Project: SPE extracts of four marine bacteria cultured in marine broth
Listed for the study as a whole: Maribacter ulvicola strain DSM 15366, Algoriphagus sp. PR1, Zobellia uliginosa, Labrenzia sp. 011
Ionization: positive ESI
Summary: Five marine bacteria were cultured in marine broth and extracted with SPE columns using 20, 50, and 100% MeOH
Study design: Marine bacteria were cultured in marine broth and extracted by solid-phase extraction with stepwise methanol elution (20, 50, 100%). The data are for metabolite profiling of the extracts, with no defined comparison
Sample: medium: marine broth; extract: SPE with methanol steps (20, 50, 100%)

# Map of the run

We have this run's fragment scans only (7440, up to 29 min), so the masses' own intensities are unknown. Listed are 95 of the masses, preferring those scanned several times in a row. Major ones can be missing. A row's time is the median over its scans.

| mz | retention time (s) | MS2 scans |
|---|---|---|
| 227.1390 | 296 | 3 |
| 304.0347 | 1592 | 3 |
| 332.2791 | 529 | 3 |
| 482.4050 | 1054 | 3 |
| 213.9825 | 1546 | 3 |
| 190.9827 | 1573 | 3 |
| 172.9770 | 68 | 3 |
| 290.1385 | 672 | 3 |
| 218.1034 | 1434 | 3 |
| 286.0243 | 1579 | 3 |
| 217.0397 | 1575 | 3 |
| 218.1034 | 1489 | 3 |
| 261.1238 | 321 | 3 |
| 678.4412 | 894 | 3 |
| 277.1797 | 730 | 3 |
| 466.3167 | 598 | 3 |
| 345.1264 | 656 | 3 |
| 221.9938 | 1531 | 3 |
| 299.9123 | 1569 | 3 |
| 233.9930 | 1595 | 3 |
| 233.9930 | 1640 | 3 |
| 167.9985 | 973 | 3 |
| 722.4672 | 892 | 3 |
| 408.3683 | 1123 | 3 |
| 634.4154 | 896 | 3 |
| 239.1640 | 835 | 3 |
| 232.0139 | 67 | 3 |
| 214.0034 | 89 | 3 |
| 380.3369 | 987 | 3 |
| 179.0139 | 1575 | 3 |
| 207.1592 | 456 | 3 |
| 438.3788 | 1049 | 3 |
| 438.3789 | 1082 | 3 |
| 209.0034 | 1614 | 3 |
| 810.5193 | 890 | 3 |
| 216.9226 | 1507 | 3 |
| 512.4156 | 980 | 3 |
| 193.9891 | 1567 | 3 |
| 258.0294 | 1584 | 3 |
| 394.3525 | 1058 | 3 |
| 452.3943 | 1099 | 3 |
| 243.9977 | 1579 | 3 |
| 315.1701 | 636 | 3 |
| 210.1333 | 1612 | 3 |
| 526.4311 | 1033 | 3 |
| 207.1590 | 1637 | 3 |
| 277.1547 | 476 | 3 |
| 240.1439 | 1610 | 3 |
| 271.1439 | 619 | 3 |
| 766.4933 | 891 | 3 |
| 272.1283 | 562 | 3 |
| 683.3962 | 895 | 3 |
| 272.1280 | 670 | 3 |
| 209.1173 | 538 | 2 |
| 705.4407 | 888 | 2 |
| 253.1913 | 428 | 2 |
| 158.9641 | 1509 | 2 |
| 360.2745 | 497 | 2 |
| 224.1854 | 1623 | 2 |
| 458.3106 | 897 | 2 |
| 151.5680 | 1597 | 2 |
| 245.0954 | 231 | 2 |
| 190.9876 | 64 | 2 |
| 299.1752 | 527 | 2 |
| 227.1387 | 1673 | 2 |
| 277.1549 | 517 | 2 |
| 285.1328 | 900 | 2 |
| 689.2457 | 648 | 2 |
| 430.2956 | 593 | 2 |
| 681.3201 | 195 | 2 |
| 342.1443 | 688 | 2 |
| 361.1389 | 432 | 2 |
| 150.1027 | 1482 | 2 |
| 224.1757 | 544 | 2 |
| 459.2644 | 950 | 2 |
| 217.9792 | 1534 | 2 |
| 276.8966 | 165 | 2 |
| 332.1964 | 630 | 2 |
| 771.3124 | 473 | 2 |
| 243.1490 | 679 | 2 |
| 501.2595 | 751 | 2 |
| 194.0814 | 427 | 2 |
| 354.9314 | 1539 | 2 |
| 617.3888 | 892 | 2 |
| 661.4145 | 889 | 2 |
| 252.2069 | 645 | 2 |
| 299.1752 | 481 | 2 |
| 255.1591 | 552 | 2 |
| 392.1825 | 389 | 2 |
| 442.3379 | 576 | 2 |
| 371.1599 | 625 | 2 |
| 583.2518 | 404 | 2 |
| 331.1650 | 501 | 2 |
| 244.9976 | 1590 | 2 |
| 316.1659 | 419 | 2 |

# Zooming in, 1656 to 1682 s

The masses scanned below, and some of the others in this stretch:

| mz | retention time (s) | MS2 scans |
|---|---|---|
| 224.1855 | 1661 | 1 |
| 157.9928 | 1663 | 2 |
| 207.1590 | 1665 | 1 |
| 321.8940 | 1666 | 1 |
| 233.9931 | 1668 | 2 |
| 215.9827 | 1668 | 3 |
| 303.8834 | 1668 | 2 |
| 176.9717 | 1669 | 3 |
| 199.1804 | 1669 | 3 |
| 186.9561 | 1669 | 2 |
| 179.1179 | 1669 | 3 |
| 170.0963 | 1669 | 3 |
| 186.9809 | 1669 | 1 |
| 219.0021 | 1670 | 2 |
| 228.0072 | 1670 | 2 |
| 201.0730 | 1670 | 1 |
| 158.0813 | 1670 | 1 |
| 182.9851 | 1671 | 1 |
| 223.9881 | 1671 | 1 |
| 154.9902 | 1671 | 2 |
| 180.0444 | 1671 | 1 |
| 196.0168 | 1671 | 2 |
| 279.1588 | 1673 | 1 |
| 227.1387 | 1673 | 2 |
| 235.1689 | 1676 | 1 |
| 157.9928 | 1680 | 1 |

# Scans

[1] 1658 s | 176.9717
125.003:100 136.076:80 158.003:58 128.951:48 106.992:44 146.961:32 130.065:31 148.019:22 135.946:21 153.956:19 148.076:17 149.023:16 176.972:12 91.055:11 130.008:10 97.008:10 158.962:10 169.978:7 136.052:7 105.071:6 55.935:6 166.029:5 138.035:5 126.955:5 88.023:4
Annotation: Ion formula probably C3H7Cl2O4+. Much of the strong signal is not assigned to this ion.

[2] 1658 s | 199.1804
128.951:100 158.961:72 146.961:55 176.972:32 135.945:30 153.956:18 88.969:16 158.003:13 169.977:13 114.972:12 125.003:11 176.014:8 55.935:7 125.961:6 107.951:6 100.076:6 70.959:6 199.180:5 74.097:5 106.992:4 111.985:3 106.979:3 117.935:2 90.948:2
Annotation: Ion formula probably C11H23N2O+. The call may need more than this one scan. Much of the strong signal is not assigned to this ion.

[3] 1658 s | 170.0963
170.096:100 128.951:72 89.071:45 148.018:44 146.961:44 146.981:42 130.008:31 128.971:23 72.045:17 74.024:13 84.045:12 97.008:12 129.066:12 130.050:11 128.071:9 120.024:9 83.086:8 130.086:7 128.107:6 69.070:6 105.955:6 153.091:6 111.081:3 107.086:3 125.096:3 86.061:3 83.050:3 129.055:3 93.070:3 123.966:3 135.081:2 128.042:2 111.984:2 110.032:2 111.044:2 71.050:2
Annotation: Ion formula probably C12H12N+. The call may need more than this one scan. Much of the strong signal is not assigned to this ion.

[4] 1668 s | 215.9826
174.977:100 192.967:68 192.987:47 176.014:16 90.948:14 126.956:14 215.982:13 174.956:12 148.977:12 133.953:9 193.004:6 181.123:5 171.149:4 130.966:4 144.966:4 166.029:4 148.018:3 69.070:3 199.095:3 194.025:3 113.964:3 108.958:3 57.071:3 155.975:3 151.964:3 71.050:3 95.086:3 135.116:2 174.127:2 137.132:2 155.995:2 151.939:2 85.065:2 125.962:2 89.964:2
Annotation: Reads as inorganic or metal-containing ion.

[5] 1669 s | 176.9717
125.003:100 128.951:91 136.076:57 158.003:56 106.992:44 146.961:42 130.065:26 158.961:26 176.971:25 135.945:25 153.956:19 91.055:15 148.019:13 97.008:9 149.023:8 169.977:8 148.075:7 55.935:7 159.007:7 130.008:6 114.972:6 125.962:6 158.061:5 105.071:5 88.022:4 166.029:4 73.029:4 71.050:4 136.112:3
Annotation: Ion formula probably C3H7Cl2O4+. Much of the strong signal is not assigned to this ion.

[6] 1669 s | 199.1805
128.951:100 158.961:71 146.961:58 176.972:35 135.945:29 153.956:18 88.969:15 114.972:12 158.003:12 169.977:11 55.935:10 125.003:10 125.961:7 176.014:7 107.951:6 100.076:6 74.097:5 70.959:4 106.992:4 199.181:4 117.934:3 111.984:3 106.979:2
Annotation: Ion formula probably C11H23N2O+. The call may need more than this one scan. Much of the strong signal is not assigned to this ion.

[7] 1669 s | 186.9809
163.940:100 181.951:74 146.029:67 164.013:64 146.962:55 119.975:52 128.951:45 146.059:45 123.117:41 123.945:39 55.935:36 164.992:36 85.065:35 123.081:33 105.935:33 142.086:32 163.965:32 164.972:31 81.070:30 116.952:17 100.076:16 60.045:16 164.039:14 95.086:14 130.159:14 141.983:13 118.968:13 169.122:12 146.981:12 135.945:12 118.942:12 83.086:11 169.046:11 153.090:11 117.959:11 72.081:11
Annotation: Unassigned.

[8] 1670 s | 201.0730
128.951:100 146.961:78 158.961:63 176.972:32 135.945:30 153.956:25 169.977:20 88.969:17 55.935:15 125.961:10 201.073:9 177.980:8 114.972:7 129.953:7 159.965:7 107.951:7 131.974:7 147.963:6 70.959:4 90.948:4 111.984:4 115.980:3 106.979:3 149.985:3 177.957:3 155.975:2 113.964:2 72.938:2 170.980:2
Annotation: Reads as inorganic or metal-containing ion.

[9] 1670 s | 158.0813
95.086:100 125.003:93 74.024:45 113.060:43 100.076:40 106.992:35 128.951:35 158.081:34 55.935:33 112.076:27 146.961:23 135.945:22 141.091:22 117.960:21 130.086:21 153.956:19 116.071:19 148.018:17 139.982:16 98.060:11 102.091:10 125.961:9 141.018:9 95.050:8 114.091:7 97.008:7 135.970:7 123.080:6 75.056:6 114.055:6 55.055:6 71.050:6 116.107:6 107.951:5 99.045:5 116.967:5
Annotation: The ion is C7H12NO3+.

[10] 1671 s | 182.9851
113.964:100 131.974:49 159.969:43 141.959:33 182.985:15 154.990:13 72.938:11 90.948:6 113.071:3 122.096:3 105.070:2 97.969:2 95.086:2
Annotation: Reads as inorganic or metal-containing ion.

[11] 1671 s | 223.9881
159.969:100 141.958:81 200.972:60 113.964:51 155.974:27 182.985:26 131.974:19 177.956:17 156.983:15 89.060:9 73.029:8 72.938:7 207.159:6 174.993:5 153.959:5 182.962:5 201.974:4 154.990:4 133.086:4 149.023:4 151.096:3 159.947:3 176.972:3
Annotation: Reads as inorganic or metal-containing ion.

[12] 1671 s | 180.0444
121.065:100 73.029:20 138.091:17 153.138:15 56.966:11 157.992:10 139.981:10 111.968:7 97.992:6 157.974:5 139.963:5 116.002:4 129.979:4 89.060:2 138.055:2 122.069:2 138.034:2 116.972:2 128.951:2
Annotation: Small ions: 73.029 C3H5O2+.

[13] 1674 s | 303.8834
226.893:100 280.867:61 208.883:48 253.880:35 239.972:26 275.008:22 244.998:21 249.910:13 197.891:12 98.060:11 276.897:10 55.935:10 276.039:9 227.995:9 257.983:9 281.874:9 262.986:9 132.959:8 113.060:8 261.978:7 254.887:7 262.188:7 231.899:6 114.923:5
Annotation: Reads as inorganic or metal-containing ion.

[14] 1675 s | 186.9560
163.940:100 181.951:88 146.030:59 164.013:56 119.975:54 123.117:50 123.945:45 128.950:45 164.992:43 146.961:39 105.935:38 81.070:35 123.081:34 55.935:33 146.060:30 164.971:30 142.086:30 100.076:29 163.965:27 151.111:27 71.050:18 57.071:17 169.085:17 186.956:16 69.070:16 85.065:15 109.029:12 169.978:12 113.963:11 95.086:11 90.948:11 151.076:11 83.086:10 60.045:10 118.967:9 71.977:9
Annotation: No annotation.

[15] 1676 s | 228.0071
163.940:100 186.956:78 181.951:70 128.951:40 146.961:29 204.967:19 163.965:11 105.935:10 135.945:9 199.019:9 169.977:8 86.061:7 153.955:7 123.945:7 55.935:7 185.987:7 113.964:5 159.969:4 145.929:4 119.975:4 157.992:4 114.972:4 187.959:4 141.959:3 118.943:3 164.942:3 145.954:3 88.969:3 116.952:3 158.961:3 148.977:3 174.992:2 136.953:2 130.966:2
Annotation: Reads as inorganic or metal-containing ion.

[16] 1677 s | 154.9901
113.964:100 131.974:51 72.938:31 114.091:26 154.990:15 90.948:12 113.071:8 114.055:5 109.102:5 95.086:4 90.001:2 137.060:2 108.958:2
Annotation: Reads as inorganic or metal-containing ion.

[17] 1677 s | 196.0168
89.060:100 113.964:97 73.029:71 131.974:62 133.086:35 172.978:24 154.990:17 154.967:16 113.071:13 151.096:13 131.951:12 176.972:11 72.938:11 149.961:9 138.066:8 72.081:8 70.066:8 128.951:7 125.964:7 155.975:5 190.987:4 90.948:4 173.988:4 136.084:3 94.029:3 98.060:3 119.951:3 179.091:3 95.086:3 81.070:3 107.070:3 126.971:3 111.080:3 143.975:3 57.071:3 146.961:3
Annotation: Reads as iron adduct ion (FeC6H10N3O+).

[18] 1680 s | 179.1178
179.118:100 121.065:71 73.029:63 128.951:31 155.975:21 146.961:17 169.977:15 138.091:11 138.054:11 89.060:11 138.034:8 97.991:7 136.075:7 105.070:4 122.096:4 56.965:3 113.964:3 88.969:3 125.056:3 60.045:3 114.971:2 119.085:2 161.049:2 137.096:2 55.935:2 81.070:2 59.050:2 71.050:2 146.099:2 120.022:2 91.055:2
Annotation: Ion formula probably C10H15N2O+. The call may need more than this one scan.

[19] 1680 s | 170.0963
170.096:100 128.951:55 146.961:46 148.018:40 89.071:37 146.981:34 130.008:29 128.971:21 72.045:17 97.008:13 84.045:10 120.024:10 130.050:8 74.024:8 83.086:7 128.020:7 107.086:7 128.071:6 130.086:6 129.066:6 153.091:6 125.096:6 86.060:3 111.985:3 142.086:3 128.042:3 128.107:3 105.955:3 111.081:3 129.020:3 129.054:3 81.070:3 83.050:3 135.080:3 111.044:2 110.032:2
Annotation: Ion formula probably C12H12N+. The call may need more than this one scan. Much of the strong signal is not assigned to this ion.

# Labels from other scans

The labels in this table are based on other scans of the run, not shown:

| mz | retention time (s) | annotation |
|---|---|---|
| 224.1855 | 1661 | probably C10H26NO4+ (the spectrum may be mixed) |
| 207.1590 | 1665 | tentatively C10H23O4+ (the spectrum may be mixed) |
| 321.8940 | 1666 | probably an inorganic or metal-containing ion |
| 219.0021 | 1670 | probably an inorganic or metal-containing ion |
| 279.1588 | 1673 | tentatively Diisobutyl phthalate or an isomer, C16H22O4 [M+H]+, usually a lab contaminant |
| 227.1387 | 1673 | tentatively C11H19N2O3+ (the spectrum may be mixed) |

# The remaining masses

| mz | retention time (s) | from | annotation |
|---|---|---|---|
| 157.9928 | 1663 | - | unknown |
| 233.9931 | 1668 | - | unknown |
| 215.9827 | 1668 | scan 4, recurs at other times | probably an inorganic or metal-containing ion (perhaps background, or a peak's tail) |
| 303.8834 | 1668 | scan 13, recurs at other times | probably an inorganic or metal-containing ion (perhaps background, or a peak's tail) |
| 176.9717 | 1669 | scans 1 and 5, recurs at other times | tentatively C3H7Cl2O4+ (the spectrum may be mixed) (perhaps background, or a peak's tail) |
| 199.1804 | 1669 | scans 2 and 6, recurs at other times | tentatively C11H23N2O+ (the spectrum may be mixed) (perhaps background, or a peak's tail) |
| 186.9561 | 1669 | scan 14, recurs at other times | unknown (perhaps background, or a peak's tail) |
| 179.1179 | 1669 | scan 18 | tentatively C10H15N2O+ |
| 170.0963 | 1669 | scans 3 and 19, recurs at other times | tentatively C12H12N+ (the spectrum may be mixed) (perhaps background, or a peak's tail) |
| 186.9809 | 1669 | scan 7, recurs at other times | unknown (perhaps background, or a peak's tail) |
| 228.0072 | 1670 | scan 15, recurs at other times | probably an inorganic or metal-containing ion (perhaps background, or a peak's tail) |
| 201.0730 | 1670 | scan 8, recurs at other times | probably an inorganic or metal-containing ion (perhaps background, or a peak's tail) |
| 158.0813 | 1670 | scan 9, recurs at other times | probably C7H12NO3+ (perhaps background, or a peak's tail) |
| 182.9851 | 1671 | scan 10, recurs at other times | probably an inorganic or metal-containing ion (perhaps background, or a peak's tail) |
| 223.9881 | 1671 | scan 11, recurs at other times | probably an inorganic or metal-containing ion (perhaps background, or a peak's tail) |
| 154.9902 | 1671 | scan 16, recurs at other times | probably an inorganic or metal-containing ion (perhaps background, or a peak's tail) |
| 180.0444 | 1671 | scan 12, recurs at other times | unknown (perhaps background, or a peak's tail) |
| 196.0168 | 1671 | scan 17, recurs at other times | probably an iron adduct ion (perhaps background, or a peak's tail) |
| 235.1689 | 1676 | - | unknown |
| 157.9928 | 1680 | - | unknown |